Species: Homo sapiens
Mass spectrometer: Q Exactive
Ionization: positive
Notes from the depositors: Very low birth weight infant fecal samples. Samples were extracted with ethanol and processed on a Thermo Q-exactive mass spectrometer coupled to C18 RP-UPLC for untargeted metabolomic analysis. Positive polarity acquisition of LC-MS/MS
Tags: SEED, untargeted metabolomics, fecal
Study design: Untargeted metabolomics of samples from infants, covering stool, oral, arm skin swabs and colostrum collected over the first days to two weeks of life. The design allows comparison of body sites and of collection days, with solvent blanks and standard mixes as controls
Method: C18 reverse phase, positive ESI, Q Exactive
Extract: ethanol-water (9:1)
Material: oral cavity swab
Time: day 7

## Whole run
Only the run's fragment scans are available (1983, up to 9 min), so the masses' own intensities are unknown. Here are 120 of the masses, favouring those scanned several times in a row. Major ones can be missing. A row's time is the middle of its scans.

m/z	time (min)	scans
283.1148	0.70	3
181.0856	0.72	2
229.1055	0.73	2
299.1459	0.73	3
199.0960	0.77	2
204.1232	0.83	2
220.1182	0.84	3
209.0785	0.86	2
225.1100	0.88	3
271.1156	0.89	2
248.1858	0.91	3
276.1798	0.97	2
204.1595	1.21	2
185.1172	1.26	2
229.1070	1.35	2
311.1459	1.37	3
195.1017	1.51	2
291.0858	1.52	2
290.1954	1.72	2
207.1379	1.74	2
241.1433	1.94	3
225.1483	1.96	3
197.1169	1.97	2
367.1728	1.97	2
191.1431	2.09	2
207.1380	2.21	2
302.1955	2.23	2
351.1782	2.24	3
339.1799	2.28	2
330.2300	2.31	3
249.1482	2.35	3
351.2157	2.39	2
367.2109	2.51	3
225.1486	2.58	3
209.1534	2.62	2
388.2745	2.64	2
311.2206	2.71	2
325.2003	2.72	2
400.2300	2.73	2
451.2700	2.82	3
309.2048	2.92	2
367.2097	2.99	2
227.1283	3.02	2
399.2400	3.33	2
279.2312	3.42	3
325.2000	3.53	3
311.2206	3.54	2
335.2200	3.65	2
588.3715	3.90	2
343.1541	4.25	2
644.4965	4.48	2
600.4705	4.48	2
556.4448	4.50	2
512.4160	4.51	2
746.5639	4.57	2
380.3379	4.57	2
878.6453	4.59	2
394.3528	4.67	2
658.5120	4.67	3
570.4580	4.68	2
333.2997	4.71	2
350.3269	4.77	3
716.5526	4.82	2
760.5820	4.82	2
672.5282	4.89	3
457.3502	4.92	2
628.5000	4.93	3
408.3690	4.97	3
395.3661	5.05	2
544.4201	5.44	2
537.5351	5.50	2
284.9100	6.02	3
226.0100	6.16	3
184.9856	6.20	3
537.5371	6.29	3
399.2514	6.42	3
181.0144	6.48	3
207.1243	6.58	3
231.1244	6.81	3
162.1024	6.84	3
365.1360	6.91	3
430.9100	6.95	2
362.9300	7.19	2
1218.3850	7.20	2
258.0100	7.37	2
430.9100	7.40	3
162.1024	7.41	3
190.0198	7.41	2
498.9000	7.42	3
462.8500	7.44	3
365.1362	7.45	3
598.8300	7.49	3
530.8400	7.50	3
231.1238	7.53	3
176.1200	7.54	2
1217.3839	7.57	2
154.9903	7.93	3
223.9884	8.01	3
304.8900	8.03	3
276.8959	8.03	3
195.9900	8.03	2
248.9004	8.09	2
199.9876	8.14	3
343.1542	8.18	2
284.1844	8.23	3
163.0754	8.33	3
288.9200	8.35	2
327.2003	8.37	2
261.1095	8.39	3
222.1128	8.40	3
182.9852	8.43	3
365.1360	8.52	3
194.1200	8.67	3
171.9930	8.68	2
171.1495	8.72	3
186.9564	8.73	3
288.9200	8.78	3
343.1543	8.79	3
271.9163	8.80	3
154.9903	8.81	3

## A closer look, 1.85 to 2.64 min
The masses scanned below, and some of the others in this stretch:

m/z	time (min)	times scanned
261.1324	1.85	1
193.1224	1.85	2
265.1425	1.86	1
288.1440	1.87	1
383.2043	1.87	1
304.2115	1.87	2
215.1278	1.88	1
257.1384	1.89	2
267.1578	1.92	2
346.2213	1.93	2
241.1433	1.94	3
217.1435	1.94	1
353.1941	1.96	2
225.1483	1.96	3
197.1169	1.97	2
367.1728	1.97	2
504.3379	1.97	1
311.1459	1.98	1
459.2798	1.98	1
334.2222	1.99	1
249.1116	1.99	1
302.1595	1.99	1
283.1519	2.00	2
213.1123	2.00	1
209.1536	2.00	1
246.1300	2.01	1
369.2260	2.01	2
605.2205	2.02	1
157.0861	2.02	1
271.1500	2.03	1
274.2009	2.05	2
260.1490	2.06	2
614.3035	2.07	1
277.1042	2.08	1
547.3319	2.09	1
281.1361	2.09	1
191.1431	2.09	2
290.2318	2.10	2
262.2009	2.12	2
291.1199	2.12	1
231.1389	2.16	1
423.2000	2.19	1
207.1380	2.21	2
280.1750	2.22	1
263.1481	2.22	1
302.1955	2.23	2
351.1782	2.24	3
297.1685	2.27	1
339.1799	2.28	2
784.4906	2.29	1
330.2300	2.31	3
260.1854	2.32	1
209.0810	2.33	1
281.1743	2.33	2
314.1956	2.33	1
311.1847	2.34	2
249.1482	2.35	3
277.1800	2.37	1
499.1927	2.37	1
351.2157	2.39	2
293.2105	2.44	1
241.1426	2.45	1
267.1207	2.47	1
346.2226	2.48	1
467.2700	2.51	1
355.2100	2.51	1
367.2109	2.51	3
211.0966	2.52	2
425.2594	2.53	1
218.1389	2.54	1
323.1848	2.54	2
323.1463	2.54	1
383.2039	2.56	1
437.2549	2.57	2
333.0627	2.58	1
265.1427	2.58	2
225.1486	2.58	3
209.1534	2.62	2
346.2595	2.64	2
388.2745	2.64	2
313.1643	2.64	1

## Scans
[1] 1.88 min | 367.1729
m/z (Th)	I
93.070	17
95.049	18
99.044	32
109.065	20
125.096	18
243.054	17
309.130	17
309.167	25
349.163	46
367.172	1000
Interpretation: Ion formula probably C17H28NaO7+. A better scan would help confirm this. Estimated probability 0.81.
Annotated peaks: 93.070 C7H9+; 95.049 C6H7O+; 99.044 C5H7O2+; 109.065 C7H9O+; 309.130 C14H22NaO6+ loss of C3H6O; 309.167 C15H26NaO5+ loss of C2H2O2; 349.163 C17H26NaO6+ loss of H2O; 367.172 C17H28NaO7+ (precursor)

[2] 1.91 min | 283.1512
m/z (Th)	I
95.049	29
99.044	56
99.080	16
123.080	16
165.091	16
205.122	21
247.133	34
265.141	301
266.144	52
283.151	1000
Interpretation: Likely formula C13H24O5 ([M+Na]+, ion C13H24NaO5+). Estimated probability 0.76.
Annotated peaks: 95.049 C6H7O+; 99.044 C5H7O2+; 99.080 C6H11O+; 165.091 C10H13O2+; 205.122 C13H17O2+; 265.141 C13H22NaO4+ loss of H2O; 283.151 C13H24NaO5+ (precursor)

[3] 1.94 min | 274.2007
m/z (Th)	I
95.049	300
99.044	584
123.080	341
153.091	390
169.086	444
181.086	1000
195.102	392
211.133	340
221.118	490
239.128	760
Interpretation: Ion formula probably C14H28NO4+. Estimated probability 0.81.
Annotated peaks: 95.049 C6H7O+; 99.044 C5H7O2+; 211.133 C12H19O3+

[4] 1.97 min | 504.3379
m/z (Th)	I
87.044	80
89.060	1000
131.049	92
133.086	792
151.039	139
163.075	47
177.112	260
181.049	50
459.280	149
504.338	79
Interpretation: Tentatively CCOCCOCCOCCOCCOCCOCCOCCOCCOCCOCCO (C22H46O11, [M+NH4]+). Estimated probability 0.62. Likely class: Organooxygen compounds.
Structure candidates for C22H46O11 [M+NH4]+, most likely first: 0.62 CCOCCOCCOCCOCCOCCOCCOCCOCCOCCOCCO; 0.03 OCCOCCOCCOCCOCCCCOCCOCCOCCOCCOCCO; 0.35 not listed
Annotated peaks: 87.044 C4H7O2+; 89.060 C4H9O2+; 131.049 C9H7O+; 133.086 C6H13O3+; 151.039 C8H7O3+; 163.075 C10H11O2+; 177.112 C8H17O4+; 181.049 C9H9O4+; 459.280 C20H43O11+ loss of C2H7N; 504.338 C22H50NO11+ (precursor)

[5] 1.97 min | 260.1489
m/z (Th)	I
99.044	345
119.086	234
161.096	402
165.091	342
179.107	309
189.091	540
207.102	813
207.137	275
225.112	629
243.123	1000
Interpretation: Likely formula C12H18O5 ([M+NH4]+, ion C12H22NO5+). Estimated probability 0.97.
Annotated peaks: 99.044 C5H7O2+; 119.086 C9H11+; 161.096 C11H13O+; 165.091 C10H13O2+; 179.107 C11H15O2+; 189.091 C12H13O2+; 207.102 C12H15O3+ loss of 2 H2O + NH3; 225.112 C12H17O4+ loss of H2O + NH3; 243.123 C12H19O5+ loss of NH3

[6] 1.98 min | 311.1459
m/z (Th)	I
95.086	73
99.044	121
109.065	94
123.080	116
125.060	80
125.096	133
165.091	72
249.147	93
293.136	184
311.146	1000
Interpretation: Likely formula C14H24O6 ([M+Na]+, ion C14H24NaO6+). Estimated probability 0.92.
Annotated peaks: 95.086 C7H11+; 99.044 C5H7O2+; 109.065 C7H9O+; 125.060 C7H9O2+; 165.091 C10H13O2+; 249.147 C13H22NaO3+ loss of CH2O3; 293.136 C14H22NaO5+ loss of H2O; 311.146 C14H24NaO6+ (precursor)

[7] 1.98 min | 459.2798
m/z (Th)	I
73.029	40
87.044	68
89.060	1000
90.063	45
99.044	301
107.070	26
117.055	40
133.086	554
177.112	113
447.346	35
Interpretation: [M+H]+ of C20H42O11, probably decaethylene glycol, OCCOCCOCCOCCOCCOCCOCCOCCOCCOCCO. Estimated probability 0.76. Likely class: Organooxygen compounds.
Structure candidates for C20H42O11 [M+H]+, most likely first: 0.76 decaethylene glycol, OCCOCCOCCOCCOCCOCCOCCOCCOCCOCCO; 0.24 not listed
Annotated peaks: 73.029 C3H5O2+; 87.044 C4H7O2+; 89.060 C4H9O2+ (*CCOCCO); 99.044 C5H7O2+; 133.086 C6H13O3+ (*CCOCCOCCO); 177.112 C8H17O4+ (*CCOCCOCCOCCO)

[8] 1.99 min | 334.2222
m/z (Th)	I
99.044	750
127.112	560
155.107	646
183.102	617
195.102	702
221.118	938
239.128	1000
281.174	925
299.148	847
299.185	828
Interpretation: Likely formula C16H28O6 ([M+NH4]+, ion C16H32NO6+). Estimated probability 0.94.
Annotated peaks: 99.044 C5H7O2+; 127.112 C8H15O+; 155.107 C9H15O2+; 183.102 C10H15O3+; 221.118 C13H17O3+; 239.128 C13H19O4+; 281.174 C16H25O4+ loss of 2 H2O + NH3; 299.185 C16H27O5+ loss of H2O + NH3

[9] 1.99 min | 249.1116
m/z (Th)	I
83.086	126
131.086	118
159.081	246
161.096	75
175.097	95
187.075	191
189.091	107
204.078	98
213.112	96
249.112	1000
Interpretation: The ion is C14H17O4+. Estimated probability 1.00.
Annotated peaks: 83.086 C6H11+; 131.086 C10H11+; 159.081 C11H11O+ loss of C3H6O3; 161.096 C11H13O+ loss of C3H4O3; 187.075 C12H11O2+ loss of C2H6O2; 189.091 C12H13O2+ loss of C2H4O2; 204.078 C12H12O3+•; 249.112 C14H17O4+ (precursor)

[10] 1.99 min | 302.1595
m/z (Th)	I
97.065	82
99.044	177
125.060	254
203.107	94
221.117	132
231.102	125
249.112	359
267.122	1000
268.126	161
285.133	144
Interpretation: Likely formula C14H20O6 ([M+NH4]+, ion C14H24NO6+). Estimated probability 0.99.
Annotated peaks: 97.065 C6H9O+; 99.044 C5H7O2+; 125.060 C7H9O2+; 203.107 C13H15O2+; 221.117 C13H17O3+; 231.102 C14H15O3+; 249.112 C14H17O4+ loss of 2 H2O + NH3; 267.122 C14H19O5+ loss of H2O + NH3; 285.133 C14H21O6+ loss of NH3

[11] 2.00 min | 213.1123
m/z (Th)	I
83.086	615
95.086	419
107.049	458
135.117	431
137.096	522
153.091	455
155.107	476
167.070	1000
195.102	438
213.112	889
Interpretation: The ion is C11H17O4+. Estimated probability 1.00.
Annotated peaks: 83.086 C6H11+; 95.086 C7H11+; 107.049 C7H7O+; 135.117 C10H15+ loss of CH2O4; 137.096 C9H13O+ loss of C2H4O3; 153.091 C9H13O2+ loss of C2H4O2; 155.107 C9H15O2+ loss of C2H2O2; 167.070 C9H11O3+ loss of C2H6O; 195.102 C11H15O3+ loss of H2O; 213.112 C11H17O4+ (precursor)

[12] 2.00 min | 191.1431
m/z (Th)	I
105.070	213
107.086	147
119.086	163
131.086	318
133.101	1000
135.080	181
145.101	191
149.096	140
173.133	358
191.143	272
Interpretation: The ion is C13H19O+. Estimated probability 1.00.
Annotated peaks: 105.070 C8H9+ loss of C5H10O; 107.086 C8H11+ loss of C5H8O; 119.086 C9H11+ loss of C4H8O; 131.086 C10H11+ loss of C3H8O; 133.101 C10H13+ loss of C3H6O; 135.080 C9H11O+ loss of C4H8; 145.101 C11H13+ loss of C2H6O; 149.096 C10H13O+ loss of C3H6; 173.133 C13H17+ loss of H2O; 191.143 C13H19O+ (precursor)

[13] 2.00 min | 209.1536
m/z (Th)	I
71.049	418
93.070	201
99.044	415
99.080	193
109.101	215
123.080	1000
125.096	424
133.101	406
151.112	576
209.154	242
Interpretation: The ion is C13H21O2+. Estimated probability 1.00.
Annotated peaks: 71.049 C4H7O+; 93.070 C7H9+; 99.044 C5H7O2+; 99.080 C6H11O+; 109.101 C8H13+; 133.101 C10H13+ loss of C3H8O2; 151.112 C10H15O+ loss of C3H6O; 209.154 C13H21O2+ (precursor)

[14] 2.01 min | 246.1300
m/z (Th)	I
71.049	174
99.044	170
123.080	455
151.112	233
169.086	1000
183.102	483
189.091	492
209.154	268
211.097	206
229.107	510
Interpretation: No confident formula. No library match.

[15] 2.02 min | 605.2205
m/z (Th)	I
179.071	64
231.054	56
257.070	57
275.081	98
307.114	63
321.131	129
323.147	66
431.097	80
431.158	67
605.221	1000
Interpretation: Likely formula C28H38O13 ([M+Na]+, ion C28H38NaO13+). Estimated probability 0.93.
Structure candidates for C28H38O13 [M+Na]+, most likely first: 0.25 Lyoniresinol 9'-glucoside, COc1cc(C2c3c(cc(OC)c(O)c3OC)CC(CO)C2COC2OC(CO)C(O)C(O)C2O)cc(OC)c1O; 0.09 COc1cc(C2c3c(cc(OC)c(O)c3OC)CC(CO)C2C2(OC)OC(CO)C(O)C(O)C2O)cc(OC)c1O; 0.04 Lyoniresinol 9-glucoside, COc1cc(C2c3c(cc(OC)c(O)c3OC)CC(COC3OC(CO)C(O)C(O)C3O)C2CO)cc(OC)c1O; 0.62 not listed
Annotated peaks: 179.071 C10H11O3+; 307.114 C14H20NaO6+; 321.131 C15H22NaO6+; 323.147 C15H24NaO6+; 431.097 C19H20NaO10+; 605.221 C28H38NaO13+ (precursor)

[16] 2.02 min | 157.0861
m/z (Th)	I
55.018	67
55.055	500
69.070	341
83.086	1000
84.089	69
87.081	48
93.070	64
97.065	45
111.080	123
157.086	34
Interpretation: The ion is C8H13O3+. Estimated probability 1.00.
Annotated peaks: 55.018 C3H3O+; 55.055 C4H7+; 69.070 C5H9+ loss of C3H4O3; 83.086 C6H11+ loss of C2H2O3; 87.081 C5H11O+ loss of C3H2O2; 93.070 C7H9+ loss of CH2O2 + H2O; 97.065 C6H9O+ loss of C2H4O2; 111.080 C7H11O+ loss of CH2O2; 157.086 C8H13O3+ (precursor)

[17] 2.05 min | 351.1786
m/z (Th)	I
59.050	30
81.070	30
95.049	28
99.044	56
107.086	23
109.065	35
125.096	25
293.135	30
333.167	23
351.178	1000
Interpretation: Ion formula probably C17H28NaO6+. Estimated probability 0.62.
Annotated peaks: 59.050 C3H7O+; 81.070 C6H9+; 95.049 C6H7O+; 99.044 C5H7O2+; 107.086 C8H11+; 109.065 C7H9O+; 293.135 C14H22NaO5+ loss of C3H6O; 333.167 C17H26NaO5+ loss of H2O; 351.178 C17H28NaO6+ (precursor)

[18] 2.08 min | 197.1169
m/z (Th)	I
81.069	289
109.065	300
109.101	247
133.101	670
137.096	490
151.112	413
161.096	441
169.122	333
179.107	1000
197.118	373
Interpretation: C11H16O3, [M+H]+: Loliolide or an isomer (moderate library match). C1(C)(C)CC(O)CC2(C)OC(=O)C=C12. Compound class: Benzofurans.
Annotated peaks: 109.065 C7H9O+ loss of C4H8O2; 109.101 C8H13+ loss of C3H4O3; 133.101 C10H13+ loss of CH2O2 + H2O; 137.096 C9H13O+ loss of C2H4O2; 151.112 C10H15O+ loss of CH2O2; 161.096 C11H13O+ loss of 2 H2O; 169.122 C10H17O2+ loss of CO; 179.107 C11H15O2+ loss of H2O; 197.118 C11H17O3+ (precursor)

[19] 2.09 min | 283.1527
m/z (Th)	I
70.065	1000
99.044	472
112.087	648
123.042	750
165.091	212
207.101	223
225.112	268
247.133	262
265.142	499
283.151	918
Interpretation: Mass differences fit H2O to 265.142, 2 H2O to 247.133. Fragments with one fitting formula: 70.065 C4H8N+. Possible markers: 70.065 (proline immonium). No confident formula. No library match.

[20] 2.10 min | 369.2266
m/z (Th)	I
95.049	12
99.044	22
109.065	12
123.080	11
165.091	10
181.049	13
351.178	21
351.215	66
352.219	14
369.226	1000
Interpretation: Ion formula probably C20H33O6+. May be an in-source fragment. Estimated probability 0.65.
Annotated peaks: 95.049 C6H7O+; 99.044 C5H7O2+; 109.065 C7H9O+; 165.091 C10H13O2+; 181.049 C9H9O4+; 351.215 C20H31O5+ loss of H2O; 369.226 C20H33O6+ (precursor)

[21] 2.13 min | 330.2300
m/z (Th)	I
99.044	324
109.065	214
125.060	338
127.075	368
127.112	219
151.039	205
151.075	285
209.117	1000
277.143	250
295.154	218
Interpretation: No confident formula. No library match.

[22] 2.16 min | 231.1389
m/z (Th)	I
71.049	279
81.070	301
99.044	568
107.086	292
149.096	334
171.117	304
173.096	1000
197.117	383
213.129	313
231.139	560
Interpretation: The ion is C15H19O2+. Estimated probability 1.00.
Annotated peaks: 71.049 C4H7O+; 81.070 C6H9+; 99.044 C5H7O2+; 107.086 C8H11+; 149.096 C10H13O+ loss of C5H6O; 171.117 C13H15+ loss of C2H4O2; 173.096 C12H13O+ loss of C3H6O; 231.139 C15H19O2+ (precursor)

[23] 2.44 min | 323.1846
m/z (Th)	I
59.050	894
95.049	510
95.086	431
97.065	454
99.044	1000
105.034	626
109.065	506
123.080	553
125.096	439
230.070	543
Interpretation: Ion formula probably C18H27O5+. Estimated probability 0.60.
Annotated peaks: 59.050 C3H7O+; 95.049 C6H7O+; 95.086 C7H11+; 97.065 C6H9O+; 99.044 C5H7O2+; 105.034 C7H5O+; 109.065 C7H9O+

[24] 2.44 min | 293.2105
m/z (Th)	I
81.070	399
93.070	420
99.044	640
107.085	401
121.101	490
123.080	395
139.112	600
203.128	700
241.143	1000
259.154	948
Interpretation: The ion is C18H29O3+. Estimated probability 1.00.
Annotated peaks: 81.070 C6H9+; 93.070 C7H9+; 99.044 C5H7O2+; 107.085 C8H11+; 139.112 C9H15O+

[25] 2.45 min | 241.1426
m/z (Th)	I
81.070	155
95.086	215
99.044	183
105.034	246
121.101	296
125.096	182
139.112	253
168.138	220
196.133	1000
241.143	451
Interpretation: Ion formula probably C13H21O4+. Estimated probability 0.87.
Structure candidates for C13H20O4 [M+H]+, most likely first: 0.04 bis(prop-2-enyl) heptanedioate, C=CCOC(=O)CCCCCC(=O)OCC=C; 0.03 C#CCOC(=O)CCCCCCCCC(=O)O (in silico); 0.03 9-acetyloxynona-2,7-dienyl acetate, CC(=O)OCC=CCCCC=CCOC(C)=O; 0.90 not listed
Annotated peaks: 81.070 C6H9+; 95.086 C7H11+; 99.044 C5H7O2+; 105.034 C7H5O+; 139.112 C9H15O+; 241.143 C13H21O4+ (precursor)

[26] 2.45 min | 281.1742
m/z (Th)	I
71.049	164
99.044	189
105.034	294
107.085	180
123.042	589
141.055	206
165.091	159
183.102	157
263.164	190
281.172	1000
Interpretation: Mass differences fit H2O to 263.164. Fragments with one fitting formula: 107.085 C8H11+, 71.049 C4H7O+. No confident formula. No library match.

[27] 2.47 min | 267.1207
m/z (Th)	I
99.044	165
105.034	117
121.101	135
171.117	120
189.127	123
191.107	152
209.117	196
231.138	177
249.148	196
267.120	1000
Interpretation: Likely formula C12H20O5 ([M+Na]+, ion C12H20NaO5+). Estimated probability 0.86.
Annotated peaks: 99.044 C5H7O2+; 105.034 C7H5O+; 191.107 C12H15O2+; 209.117 C12H17O3+; 267.120 C12H20NaO5+ (precursor)

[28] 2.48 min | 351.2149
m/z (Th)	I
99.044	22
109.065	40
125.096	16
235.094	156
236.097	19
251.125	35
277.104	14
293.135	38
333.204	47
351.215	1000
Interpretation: Ion formula probably C18H32NaO5+. Estimated probability 0.61.
Annotated peaks: 99.044 C5H7O2+; 109.065 C7H9O+; 235.094 C11H16NaO4+; 251.125 C12H20NaO4+; 293.135 C14H22NaO5+ loss of C4H10; 333.204 C18H30NaO4+ loss of H2O; 351.215 C18H32NaO5+ (precursor)

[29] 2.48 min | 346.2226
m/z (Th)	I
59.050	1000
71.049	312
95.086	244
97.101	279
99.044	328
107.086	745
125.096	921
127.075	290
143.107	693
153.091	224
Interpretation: Likely formula C17H28O6 ([M+NH4]+, ion C17H32NO6+). Estimated probability 0.84.
Annotated peaks: 59.050 C3H7O+; 71.049 C4H7O+; 95.086 C7H11+; 97.101 C7H13+; 99.044 C5H7O2+; 107.086 C8H11+; 127.075 C7H11O2+; 143.107 C8H15O2+; 153.091 C9H13O2+

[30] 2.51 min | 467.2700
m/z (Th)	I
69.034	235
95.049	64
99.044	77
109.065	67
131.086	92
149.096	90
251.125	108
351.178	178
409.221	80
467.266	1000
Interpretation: Fragments with one fitting formula: 131.086 C10H11+, 69.034 C4H5O+. No confident formula. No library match.

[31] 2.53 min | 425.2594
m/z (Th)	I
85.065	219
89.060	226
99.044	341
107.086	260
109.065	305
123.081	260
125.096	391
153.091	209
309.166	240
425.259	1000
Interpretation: Fragments with one fitting formula: 107.086 C8H11+, 89.060 C4H9O2+, 85.065 C5H9O+. Possible markers: 89.060 (polyethylene glycol unit). No confident formula. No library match.

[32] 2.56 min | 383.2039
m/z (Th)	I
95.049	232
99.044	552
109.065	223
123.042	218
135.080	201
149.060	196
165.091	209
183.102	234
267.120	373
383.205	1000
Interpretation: Tentatively Tributyl citrate, CCCCOC(=O)CC(O)(CC(=O)OCCCC)C(=O)OCCCC (C18H32O7, [M+Na]+). This spectrum alone may not be enough to confirm it. Estimated probability 0.54.
Structure candidates for C18H32O7 [M+Na]+, most likely first: 0.54 Tributyl citrate, CCCCOC(=O)CC(O)(CC(=O)OCCCC)C(=O)OCCCC; 0.46 not listed
Annotated peaks: 95.049 C6H7O+; 99.044 C5H7O2+; 109.065 C7H9O+; 123.042 C5H8NaO2+; 135.080 C9H11O+; 149.060 C9H9O2+; 165.091 C10H13O2+; 183.102 C10H15O3+; 267.120 C12H20NaO5+; 383.205 C18H32NaO7+ (precursor)

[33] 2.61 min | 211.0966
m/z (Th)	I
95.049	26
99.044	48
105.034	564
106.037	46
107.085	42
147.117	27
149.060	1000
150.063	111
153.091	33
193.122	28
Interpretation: [M+H]+ of C11H14O4; a weak lead is 2-(2-Hydroxyethoxy)ethyl benzoate, O=C(OCCOCCO)c1ccccc1 or something close to it. Estimated probability 0.52. Likely class: Benzene and substituted derivatives.
Structure candidates for C11H14O4 [M+H]+, most likely first: 0.43 2-(2-Hydroxyethoxy)ethyl benzoate, O=C(OCCOCCO)c1ccccc1; 0.57 not listed
Annotated peaks: 99.044 C5H7O2+; 105.034 C7H5O+; 107.085 C8H11+; 149.060 C9H9O2+ loss of C2H6O2

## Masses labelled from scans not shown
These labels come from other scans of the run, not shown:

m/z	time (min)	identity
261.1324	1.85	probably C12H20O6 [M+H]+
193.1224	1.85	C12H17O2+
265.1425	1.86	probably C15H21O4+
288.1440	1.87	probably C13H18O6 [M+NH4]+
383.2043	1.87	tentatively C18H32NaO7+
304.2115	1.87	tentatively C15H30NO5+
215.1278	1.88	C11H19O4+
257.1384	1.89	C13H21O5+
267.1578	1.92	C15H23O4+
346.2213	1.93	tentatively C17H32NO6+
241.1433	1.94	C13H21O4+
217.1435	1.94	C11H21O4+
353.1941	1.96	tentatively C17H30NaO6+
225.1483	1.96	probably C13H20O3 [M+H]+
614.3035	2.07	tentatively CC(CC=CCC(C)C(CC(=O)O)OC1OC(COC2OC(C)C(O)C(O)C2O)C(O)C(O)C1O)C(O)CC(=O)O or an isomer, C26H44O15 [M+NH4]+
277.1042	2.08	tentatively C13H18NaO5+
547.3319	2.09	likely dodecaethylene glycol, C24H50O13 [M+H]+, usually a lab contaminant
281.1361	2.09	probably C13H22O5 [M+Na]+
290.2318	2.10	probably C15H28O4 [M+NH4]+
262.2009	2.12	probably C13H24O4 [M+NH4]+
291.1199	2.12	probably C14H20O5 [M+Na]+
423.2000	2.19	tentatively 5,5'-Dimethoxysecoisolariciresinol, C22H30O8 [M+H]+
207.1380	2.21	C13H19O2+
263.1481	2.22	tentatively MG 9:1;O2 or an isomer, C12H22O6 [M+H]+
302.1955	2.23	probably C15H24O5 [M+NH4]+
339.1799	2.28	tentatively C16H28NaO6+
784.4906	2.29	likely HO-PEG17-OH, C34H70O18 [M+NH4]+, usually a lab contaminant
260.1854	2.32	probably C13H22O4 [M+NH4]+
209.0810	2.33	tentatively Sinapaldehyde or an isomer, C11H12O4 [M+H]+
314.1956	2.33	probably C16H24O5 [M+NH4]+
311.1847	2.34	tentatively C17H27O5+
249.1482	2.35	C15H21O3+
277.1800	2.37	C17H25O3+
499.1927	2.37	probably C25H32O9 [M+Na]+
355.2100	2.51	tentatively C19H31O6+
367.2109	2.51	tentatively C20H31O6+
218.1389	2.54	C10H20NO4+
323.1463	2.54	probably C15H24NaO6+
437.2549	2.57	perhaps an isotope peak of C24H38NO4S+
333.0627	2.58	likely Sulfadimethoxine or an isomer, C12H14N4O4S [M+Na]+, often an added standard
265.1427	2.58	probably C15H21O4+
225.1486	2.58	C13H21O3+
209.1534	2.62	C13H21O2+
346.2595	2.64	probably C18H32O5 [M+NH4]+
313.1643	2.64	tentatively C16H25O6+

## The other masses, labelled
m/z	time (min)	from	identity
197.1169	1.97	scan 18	tentatively Loliolide or an isomer, C11H16O3 [M+H]+
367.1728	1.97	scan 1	tentatively C17H28NaO7+
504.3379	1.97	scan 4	tentatively CCOCCOCCOCCOCCOCCOCCOCCOCCOCCOCCO, C22H46O11 [M+NH4]+, usually a lab contaminant
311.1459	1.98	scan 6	probably C14H24O6 [M+Na]+
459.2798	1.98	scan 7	likely decaethylene glycol, C20H42O11 [M+H]+, usually a lab contaminant
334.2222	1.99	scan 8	probably C16H28O6 [M+NH4]+
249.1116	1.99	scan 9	C14H17O4+
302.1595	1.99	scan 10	probably C14H20O6 [M+NH4]+
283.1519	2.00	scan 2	probably C13H24O5 [M+Na]+
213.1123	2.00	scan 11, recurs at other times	C11H17O4+ (perhaps background, or a peak's tail)
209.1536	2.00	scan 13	C13H21O2+
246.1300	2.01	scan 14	unknown
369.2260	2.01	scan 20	tentatively C20H33O6+
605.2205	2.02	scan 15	probably C28H38O13 [M+Na]+
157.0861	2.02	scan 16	C8H13O3+
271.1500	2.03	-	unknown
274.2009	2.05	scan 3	tentatively C14H28NO4+
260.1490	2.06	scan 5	probably C12H18O5 [M+NH4]+
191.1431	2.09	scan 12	C13H19O+
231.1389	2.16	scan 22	C15H19O2+
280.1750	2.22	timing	probably [M+NH4]+ of the molecule that gives 263.1481 (tentatively MG 9:1;O2 or an isomer)
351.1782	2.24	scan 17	tentatively C17H28NaO6+
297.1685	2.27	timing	probably [M+H]+ of the molecule that gives 314.1956 (C16H24O5)
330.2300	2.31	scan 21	unknown
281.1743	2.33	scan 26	unknown
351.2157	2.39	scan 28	tentatively C18H32NaO5+
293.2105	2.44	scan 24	C18H29O3+
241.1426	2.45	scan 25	tentatively C13H21O4+
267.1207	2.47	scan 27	probably C12H20O5 [M+Na]+
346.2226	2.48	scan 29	probably C17H28O6 [M+NH4]+
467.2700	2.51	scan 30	unknown
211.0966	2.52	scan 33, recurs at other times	tentatively 2-(2-Hydroxyethoxy)ethyl benzoate or an isomer, C11H14O4 [M+H]+, usually a lab contaminant (perhaps background, or a peak's tail)
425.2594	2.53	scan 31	unknown
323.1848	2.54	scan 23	tentatively C18H27O5+
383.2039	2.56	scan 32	tentatively Tributyl citrate, C18H32O7 [M+Na]+, usually a lab contaminant
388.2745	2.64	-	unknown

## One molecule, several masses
- At 2.22 min, 2 masses probably come from one molecule, tentatively MG 9:1;O2 or an isomer (C12H22O6): 263.1481 [M+H]+ and 280.1750 [M+NH4]+.
- At 2.33 min, 2 masses probably come from one molecule, C16H24O5: 314.1956 [M+NH4]+ and 297.1685 [M+H]+.